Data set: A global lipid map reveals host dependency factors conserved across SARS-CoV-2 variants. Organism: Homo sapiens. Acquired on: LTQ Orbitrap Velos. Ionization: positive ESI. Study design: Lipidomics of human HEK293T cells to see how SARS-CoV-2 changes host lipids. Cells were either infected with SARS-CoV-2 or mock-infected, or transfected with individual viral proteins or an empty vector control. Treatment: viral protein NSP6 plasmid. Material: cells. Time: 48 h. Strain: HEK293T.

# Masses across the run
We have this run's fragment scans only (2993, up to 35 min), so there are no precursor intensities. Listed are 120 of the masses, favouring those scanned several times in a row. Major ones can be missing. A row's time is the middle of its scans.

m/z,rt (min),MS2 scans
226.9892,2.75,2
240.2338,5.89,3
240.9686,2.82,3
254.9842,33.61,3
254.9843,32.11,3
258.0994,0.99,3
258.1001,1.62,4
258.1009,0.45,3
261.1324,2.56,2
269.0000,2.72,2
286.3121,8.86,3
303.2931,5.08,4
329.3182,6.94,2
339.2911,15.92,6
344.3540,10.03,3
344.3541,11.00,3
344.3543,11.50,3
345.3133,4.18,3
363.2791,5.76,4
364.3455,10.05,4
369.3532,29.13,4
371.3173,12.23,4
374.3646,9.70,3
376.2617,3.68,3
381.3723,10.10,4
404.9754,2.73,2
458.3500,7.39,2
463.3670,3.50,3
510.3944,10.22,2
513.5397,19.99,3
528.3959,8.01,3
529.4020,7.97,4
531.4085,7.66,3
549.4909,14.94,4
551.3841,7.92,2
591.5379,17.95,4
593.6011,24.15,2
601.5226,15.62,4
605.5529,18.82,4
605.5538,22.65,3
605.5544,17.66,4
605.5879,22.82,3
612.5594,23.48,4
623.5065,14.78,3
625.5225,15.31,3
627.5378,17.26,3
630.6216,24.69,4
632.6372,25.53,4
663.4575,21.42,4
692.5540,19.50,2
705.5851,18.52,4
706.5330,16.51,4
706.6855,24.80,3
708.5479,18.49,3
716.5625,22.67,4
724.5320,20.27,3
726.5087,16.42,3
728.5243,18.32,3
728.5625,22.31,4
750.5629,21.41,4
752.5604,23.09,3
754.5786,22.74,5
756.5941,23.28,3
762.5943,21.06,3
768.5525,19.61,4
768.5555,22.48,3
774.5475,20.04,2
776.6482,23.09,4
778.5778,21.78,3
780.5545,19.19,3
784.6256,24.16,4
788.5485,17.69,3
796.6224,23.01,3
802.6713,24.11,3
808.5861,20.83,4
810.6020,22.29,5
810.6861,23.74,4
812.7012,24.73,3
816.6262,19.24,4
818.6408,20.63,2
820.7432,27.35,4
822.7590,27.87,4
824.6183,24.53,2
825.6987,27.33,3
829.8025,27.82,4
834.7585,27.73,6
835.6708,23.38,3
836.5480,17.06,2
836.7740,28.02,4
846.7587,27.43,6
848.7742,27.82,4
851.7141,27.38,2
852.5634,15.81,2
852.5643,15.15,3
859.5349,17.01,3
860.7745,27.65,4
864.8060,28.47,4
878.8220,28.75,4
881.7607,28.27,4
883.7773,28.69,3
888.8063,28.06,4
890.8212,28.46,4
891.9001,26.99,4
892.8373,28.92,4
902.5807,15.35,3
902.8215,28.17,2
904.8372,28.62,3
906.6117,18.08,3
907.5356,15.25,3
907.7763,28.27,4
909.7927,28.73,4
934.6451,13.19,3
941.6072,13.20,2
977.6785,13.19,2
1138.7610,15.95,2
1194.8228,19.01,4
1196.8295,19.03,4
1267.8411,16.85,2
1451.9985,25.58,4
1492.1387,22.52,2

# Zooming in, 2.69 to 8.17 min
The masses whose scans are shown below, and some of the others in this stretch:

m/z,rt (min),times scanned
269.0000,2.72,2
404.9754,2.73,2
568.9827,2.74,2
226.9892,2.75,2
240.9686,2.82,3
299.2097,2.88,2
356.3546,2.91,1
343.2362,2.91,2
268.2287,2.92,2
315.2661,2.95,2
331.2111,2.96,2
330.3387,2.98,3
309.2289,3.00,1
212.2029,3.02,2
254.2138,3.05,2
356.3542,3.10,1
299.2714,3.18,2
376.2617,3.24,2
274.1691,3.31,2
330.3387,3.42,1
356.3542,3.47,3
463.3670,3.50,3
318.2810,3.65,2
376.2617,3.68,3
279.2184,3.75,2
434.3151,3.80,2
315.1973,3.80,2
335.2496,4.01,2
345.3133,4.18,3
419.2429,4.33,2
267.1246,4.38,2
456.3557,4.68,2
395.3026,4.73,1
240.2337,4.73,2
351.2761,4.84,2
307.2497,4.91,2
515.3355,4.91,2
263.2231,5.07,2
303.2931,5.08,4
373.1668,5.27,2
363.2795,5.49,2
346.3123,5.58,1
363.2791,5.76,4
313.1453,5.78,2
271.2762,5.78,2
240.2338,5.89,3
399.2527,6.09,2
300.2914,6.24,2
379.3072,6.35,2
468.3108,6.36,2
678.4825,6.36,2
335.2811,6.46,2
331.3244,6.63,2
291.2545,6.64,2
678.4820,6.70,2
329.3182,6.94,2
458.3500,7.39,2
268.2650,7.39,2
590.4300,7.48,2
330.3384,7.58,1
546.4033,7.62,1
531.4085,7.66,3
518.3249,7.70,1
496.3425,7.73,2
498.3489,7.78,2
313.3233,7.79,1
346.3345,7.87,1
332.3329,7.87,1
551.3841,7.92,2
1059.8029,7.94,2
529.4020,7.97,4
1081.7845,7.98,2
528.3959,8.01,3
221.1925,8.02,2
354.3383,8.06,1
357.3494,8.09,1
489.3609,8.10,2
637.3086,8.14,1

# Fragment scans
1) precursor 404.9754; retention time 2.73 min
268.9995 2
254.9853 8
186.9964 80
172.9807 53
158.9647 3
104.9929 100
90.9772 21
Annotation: Probably not a sample metabolite as such: salt cluster ion, C8H9O8F3Na5+. Estimated probability 0.94.

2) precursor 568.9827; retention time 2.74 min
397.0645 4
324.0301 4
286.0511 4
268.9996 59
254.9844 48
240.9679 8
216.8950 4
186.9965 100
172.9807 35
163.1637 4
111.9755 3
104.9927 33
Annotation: Probably not a sample metabolite as such: salt cluster ion, C12H15O12F3Na7+. Estimated probability 0.68.

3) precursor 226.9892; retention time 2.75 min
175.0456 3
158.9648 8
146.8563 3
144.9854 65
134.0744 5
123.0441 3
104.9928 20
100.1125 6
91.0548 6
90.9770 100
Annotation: Likely inorganic or metal-containing ion. Estimated probability 0.80.

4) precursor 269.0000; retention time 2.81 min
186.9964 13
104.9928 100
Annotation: Probably not a sample metabolite as such: salt cluster ion, C6H9O6Na4+. Estimated probability 0.97.

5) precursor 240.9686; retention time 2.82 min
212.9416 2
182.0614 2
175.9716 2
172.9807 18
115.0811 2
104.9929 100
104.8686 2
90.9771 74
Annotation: Probably not a sample metabolite as such: salt cluster ion, C4H5O6Na4+. Estimated probability 0.97.

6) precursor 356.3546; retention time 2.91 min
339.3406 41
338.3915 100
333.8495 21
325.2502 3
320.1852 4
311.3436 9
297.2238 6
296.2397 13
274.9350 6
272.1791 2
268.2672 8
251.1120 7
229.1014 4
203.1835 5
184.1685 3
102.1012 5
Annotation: Best ion formula, uncertain: C22H46NO2+. Some main peaks are unassigned, so the spectrum may be mixed.

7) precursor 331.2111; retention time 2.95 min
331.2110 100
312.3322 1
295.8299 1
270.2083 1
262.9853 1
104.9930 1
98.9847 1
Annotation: Best ion formula, uncertain: C15H32NaO6+. Another ion of the same compound would help confirm this.

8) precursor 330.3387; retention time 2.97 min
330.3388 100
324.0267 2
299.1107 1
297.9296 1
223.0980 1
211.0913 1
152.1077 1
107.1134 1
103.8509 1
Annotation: Best ion formula, uncertain: C20H44NO2+.

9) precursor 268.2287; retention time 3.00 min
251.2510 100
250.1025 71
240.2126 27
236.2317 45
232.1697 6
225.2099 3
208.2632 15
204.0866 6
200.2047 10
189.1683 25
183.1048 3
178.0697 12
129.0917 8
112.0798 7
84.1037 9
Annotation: Best ion formula, uncertain: C16H30NO2+. Another ion of the same compound would help confirm this. Some main peaks are unassigned, so the spectrum may be mixed.

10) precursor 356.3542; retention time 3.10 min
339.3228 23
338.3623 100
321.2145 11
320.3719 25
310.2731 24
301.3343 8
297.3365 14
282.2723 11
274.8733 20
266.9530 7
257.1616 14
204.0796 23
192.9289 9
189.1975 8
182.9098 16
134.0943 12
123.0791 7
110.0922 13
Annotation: Best ion formula, uncertain: C22H46NO2+. Some main peaks are unassigned, so the spectrum may be mixed.

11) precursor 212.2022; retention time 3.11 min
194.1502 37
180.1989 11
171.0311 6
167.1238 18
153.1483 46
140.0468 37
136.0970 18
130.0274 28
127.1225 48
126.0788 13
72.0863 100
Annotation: Best ion formula, uncertain: C13H26NO+. Some main peaks are unassigned, so the spectrum may be mixed.

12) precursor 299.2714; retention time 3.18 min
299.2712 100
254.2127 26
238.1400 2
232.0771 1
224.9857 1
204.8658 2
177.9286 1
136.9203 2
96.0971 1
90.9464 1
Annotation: Best ion formula, uncertain: C17H35N2O2+. This scan alone may not settle the call. Estimated probability 0.73.
Peak assignments: m/z 254.2127 C15H28NO2+ (loss of C2H7N) | m/z 299.2712 precursor

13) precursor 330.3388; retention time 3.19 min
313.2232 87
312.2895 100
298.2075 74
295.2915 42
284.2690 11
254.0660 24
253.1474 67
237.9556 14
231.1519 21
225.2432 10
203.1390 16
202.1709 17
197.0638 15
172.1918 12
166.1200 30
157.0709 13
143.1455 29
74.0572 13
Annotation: Best ion formula, uncertain: C20H44NO2+. Some main peaks are unassigned, so the spectrum may be mixed.

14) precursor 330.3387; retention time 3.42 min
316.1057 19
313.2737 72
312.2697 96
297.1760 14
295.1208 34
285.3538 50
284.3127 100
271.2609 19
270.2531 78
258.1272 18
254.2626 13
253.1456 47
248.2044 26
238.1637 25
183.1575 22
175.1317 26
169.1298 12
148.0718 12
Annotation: Best ion formula, uncertain: C20H44NO2+. Some main peaks are unassigned, so the spectrum may be mixed.

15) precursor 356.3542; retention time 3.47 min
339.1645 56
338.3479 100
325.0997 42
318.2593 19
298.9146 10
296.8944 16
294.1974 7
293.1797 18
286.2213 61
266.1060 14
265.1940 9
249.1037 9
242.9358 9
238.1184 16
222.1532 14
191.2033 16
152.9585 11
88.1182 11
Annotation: Best ion formula, uncertain: C22H46NO2+. Some main peaks are unassigned, so the spectrum may be mixed.

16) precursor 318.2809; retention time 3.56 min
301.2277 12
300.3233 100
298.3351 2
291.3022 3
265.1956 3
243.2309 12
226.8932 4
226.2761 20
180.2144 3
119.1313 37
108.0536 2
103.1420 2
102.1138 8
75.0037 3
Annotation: Best ion formula, uncertain: C21H36NO+. Some main peaks are unassigned, so the spectrum may be mixed.

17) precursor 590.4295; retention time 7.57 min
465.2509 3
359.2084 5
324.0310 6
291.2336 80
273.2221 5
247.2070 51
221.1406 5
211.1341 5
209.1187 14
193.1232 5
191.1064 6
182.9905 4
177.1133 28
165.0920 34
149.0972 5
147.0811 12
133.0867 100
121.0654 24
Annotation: Tentatively CCCCCCCCCc1ccc(OCCOCCOCCOCCOCCOCCOCCOCCO)cc1 or a related isomer (C31H56O9, [M+NH4]+). Estimated probability 0.52.
Peak assignments: m/z 121.0654 C8H9O+ | m/z 147.0811 C10H11O+ | m/z 149.0972 C10H13O+ | m/z 165.0920 C10H13O2+ | m/z 193.1232 C12H17O2+ | m/z 209.1187 C12H17O3+ | m/z 211.1341 C12H19O3+ | m/z 247.2070 C17H27O+ | m/z 273.2221 C19H29O+ | m/z 291.2336 C19H31O2+ | m/z 359.2084 C18H31O7+
Possible structures for C31H56O9 [M+NH4]+ (probability): CCCCCCCCCc1ccc(OCCOCCOCCOCCOCCOCCOCCOCCO)cc1: 0.29 | CCC(C)CCC(CC)c1ccc(OCCOCCOCCOCCOCCOCCOCCOCCO)cc1: 0.04 | CCCCCCC(C)(C)c1ccc(OCCOCCOCCOCCOCCOCCOCCOCCO)cc1: 0.04 | CCCCC(CCCC)c1ccc(OCCOCCOCCOCCOCCOCCOCCOCCO)cc1: 0.03 | not listed: 0.60

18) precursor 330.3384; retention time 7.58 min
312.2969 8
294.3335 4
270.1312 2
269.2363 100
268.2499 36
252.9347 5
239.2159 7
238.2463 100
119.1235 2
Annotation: Best ion formula, uncertain: C20H44NO2+. Some main peaks are unassigned, so the spectrum may be mixed.

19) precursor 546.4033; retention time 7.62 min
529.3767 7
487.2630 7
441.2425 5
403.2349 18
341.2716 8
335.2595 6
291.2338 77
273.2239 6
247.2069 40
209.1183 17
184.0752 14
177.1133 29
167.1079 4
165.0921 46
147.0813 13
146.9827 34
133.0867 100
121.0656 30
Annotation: Tentatively CCCCCCCCCc1ccc(OCCOCCOCCOCCOCCOCCOCCO)cc1 or a related isomer (C29H52O8, [M+NH4]+). Estimated probability 0.51.
Peak assignments: m/z 121.0656 C8H9O+ | m/z 147.0813 C10H11O+ | m/z 165.0921 C10H13O2+ | m/z 167.1079 C10H15O2+ | m/z 209.1183 C12H17O3+ | m/z 247.2069 C17H27O+ | m/z 291.2338 C19H31O2+ | m/z 341.2716 C20H37O4+ | m/z 403.2349 C20H35O8+ | m/z 529.3767 C29H53O8+ (loss of NH3)
Possible structures for C29H52O8 [M+NH4]+ (probability): CCCCCCCCCc1ccc(OCCOCCOCCOCCOCCOCCOCCO)cc1: 0.21 | CCCCCCC(C)(C)c1ccc(OCCOCCOCCOCCOCCOCCOCCO)cc1: 0.17 | not listed: 0.62

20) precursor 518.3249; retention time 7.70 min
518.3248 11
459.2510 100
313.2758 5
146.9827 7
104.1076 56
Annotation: Likely the lipid LPC 16:0 (C24H50NO7P, [M+Na]+). Estimated probability 0.73.
Peak assignments: m/z 104.1076 C5H14NO+ | m/z 146.9827 C2H5NaO4P+ | m/z 313.2758 C19H37O3+ | m/z 459.2510 C21H41NaO7P+ (loss of C3H9N) | m/z 518.3248 precursor

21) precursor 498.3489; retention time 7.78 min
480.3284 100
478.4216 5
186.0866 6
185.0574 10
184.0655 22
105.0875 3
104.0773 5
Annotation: Best ion formula, uncertain: C24H51NO7P+. What was isolated is the M+2 isotope of that ion.

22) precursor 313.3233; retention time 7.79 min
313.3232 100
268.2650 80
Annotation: [M+H]+ of C19H40N2O; probably N-[3-(dimethylamino)propyl]tetradecanamide, CCCCCCCCCCCCCC(=O)NCCCN(C)C or a near isomer. Estimated probability 0.73.
Peak assignments: m/z 268.2650 C17H34NO+ (loss of C2H7N) | m/z 313.3232 precursor

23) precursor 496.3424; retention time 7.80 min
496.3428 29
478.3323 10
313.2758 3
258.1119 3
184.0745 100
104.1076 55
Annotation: Appears at about the same time as scan 20, and the two masses fit one molecule, C24H50NO7P, as [M+Na]+ there and [M+H]+ here. Level 3: LPC 16:0 | C24H50NO7P | [M+H]+.
Peak assignments: m/z 104.1076 C5H14NO+ | m/z 184.0745 C5H15NO4P+ | m/z 478.3323 C24H49NO6P+ (loss of H2O) | m/z 496.3428 precursor

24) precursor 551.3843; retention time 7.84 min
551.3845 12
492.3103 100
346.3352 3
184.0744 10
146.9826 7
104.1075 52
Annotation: Best ion formula, uncertain: C32H52N2NaO4+. Another ion of the same compound would help confirm this. Estimated probability 0.75.
Peak assignments: m/z 104.1075 C5H14NO+ | m/z 492.3103 C29H43NNaO4+ (loss of C3H9N) | m/z 551.3845 precursor

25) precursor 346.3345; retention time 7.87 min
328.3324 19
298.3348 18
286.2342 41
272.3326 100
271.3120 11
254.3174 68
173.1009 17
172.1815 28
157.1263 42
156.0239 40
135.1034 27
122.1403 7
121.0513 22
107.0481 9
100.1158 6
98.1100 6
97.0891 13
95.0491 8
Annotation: Fragments with one fitting formula: 121.0513 C5H5N4+. No formula scored well. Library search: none.

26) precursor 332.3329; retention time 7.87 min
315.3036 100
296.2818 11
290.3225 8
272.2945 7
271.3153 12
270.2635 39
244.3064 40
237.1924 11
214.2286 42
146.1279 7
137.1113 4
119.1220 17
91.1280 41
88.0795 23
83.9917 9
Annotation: Best ion formula, uncertain: C23H42N+. This scan alone may not settle the call. Some main peaks are unassigned, so the spectrum may be mixed.

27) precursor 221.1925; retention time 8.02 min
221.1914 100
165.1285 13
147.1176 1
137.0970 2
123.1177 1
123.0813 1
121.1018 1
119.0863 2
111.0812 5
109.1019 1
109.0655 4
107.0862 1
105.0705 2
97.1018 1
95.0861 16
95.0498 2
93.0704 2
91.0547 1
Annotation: Fragments with one fitting formula: 165.1285 C11H17O+, 147.1176 C11H15+, 137.0970 C9H13O+, 123.1177 C9H15+, 123.0813 C8H11O+, 121.1018 C9H13+, 119.0863 C9H11+, 111.0812 C7H11O+, 109.1019 C8H13+, 109.0655 C7H9O+, 107.0862 C8H11+, 105.0705 C8H9+, 97.1018 C7H13+, 95.0861 C7H11+, 95.0498 C6H7O+. No formula scored well. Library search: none.

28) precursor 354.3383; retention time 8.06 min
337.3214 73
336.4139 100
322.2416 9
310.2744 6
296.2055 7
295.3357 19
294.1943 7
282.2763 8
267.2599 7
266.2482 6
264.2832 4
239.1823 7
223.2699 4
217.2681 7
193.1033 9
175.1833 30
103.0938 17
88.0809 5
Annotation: Best ion formula, uncertain: C22H44NO2+. Some main peaks are unassigned, so the spectrum may be mixed.

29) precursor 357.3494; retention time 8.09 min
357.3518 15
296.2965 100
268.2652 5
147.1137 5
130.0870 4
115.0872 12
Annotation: Likely formula C21H44N2O2 ([M+H]+, ion C21H45N2O2+). Estimated probability 0.85.
Peak assignments: m/z 115.0872 C5H11N2O+ | m/z 130.0870 C6H12NO2+ | m/z 147.1137 C6H15N2O2+ | m/z 268.2652 C17H34NO+ (loss of C4H11NO) | m/z 296.2965 C19H38NO+ (loss of C2H7NO) | m/z 357.3518 precursor
Possible structures for C21H44N2O2 [M+H]+ (probability): 3-(hexadecanoylamino)-N,N-dimethylpropan-1-amine oxide, CCCCCCCCCCCCCCCC(=O)NCCC[N+](C)(C)[O-]: 0.15 | N-[3-(2-hydroxyethylamino)propyl]hexadecanamide, CCCCCCCCCCCCCCCC(=O)NCCCNCCO: 0.07 | not listed: 0.78

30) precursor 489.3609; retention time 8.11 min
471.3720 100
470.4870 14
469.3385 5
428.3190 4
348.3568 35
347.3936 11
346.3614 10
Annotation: Composition C30H49O5+; not identified further. This scan alone may not settle the call. Some main peaks are unassigned, so the spectrum may be mixed.

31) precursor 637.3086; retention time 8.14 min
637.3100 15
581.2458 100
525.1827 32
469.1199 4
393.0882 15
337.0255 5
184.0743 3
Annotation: Losses from the precursor: C4H8 to 581.2458. Formula candidates: C28H46N4NaO11+ 0.35. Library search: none.

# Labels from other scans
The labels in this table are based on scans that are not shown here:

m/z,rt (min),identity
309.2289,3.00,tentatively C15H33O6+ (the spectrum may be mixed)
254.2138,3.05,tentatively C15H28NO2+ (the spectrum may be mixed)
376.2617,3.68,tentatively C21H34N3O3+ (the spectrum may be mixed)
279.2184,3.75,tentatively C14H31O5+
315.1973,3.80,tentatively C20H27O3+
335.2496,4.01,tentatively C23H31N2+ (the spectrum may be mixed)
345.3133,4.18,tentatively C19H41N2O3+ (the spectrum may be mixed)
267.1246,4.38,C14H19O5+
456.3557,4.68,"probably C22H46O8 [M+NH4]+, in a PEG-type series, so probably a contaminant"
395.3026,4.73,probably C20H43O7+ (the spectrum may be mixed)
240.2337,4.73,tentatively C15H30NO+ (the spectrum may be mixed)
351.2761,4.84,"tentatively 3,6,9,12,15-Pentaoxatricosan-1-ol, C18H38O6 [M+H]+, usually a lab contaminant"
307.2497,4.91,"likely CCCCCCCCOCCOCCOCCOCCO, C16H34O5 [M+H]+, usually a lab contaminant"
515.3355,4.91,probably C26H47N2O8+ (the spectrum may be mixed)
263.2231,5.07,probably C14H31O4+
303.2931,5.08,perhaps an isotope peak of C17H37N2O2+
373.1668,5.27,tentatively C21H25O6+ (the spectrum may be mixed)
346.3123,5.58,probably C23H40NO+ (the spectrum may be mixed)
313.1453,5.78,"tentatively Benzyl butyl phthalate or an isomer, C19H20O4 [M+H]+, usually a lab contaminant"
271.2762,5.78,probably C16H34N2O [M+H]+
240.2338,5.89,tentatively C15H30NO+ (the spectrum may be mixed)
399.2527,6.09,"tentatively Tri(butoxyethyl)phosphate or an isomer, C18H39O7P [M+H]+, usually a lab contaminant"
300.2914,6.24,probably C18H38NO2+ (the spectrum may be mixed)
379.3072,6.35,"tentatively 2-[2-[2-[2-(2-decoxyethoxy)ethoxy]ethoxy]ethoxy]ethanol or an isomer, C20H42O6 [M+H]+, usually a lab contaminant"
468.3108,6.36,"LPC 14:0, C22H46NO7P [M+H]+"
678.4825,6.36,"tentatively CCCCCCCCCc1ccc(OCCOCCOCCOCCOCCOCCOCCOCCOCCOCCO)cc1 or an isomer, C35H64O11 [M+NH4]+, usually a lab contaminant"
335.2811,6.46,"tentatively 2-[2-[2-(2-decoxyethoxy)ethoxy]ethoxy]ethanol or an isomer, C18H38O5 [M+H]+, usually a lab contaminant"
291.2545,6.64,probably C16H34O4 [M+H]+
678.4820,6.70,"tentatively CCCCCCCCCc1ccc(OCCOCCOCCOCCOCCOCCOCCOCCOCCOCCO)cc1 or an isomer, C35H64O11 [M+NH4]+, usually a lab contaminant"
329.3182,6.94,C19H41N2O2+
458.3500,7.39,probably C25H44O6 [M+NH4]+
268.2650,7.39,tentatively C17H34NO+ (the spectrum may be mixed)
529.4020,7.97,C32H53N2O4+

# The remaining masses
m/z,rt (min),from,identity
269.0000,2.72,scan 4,probably a salt cluster ion
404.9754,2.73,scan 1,probably a salt cluster ion
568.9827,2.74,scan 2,probably a salt cluster ion
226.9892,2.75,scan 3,probably an inorganic or metal-containing ion
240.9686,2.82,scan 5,probably a salt cluster ion
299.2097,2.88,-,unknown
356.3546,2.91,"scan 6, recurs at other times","tentatively C22H46NO2+ (the spectrum may be mixed) (perhaps background, or a peak's tail)"
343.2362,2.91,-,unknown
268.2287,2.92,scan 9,tentatively C16H30NO2+ (the spectrum may be mixed)
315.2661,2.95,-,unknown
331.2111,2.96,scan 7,tentatively C15H32NaO6+
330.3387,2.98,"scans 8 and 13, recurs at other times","tentatively C20H44NO2+ (perhaps background, or a peak's tail)"
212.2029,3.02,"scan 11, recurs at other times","tentatively C13H26NO+ (the spectrum may be mixed) (perhaps background, or a peak's tail)"
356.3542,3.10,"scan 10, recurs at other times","tentatively C22H46NO2+ (the spectrum may be mixed) (perhaps background, or a peak's tail)"
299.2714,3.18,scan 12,tentatively C17H35N2O2+
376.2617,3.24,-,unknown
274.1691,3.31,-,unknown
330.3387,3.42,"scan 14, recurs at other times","tentatively C20H44NO2+ (the spectrum may be mixed) (perhaps background, or a peak's tail)"
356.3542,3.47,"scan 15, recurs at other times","tentatively C22H46NO2+ (the spectrum may be mixed) (perhaps background, or a peak's tail)"
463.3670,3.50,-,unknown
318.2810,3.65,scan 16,tentatively C21H36NO+ (the spectrum may be mixed)
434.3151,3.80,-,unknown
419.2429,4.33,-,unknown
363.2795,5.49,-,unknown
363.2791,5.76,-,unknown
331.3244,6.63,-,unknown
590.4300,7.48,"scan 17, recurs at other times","tentatively CCCCCCCCCc1ccc(OCCOCCOCCOCCOCCOCCOCCOCCO)cc1 or an isomer, C31H56O9 [M+NH4]+, usually a lab contaminant (perhaps background, or a peak's tail)"
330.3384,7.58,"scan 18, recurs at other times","tentatively C20H44NO2+ (the spectrum may be mixed) (perhaps background, or a peak's tail)"
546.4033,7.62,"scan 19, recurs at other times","tentatively CCCCCCCCCc1ccc(OCCOCCOCCOCCOCCOCCOCCO)cc1 or an isomer, C29H52O8 [M+NH4]+, usually a lab contaminant (perhaps background, or a peak's tail)"
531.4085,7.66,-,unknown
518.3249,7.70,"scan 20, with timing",probably [M+Na]+ of the molecule that gives 496.3425 (LPC 16:0)
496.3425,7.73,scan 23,"LPC 16:0, C24H50NO7P [M+H]+"
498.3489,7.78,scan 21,perhaps an isotope peak of C24H51NO7P+
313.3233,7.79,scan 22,"likely N-[3-(dimethylamino)propyl]tetradecanamide or an isomer, C19H40N2O [M+H]+, usually a lab contaminant"
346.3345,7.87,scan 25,unknown
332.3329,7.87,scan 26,tentatively C23H42N+ (the spectrum may be mixed)
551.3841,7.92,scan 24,tentatively C32H52N2NaO4+
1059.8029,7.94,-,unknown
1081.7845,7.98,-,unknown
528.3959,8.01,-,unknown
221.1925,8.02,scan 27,unknown
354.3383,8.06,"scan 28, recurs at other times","tentatively C22H44NO2+ (the spectrum may be mixed) (perhaps background, or a peak's tail)"
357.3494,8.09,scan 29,probably C21H44N2O2 [M+H]+
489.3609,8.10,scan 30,probably C30H49O5+ (the spectrum may be mixed)
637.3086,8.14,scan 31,unknown

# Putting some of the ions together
- At 7.73 min, 2 masses probably come from one molecule, LPC 16:0 (C24H50NO7P): 496.3425 [M+H]+ and 518.3249 [M+Na]+.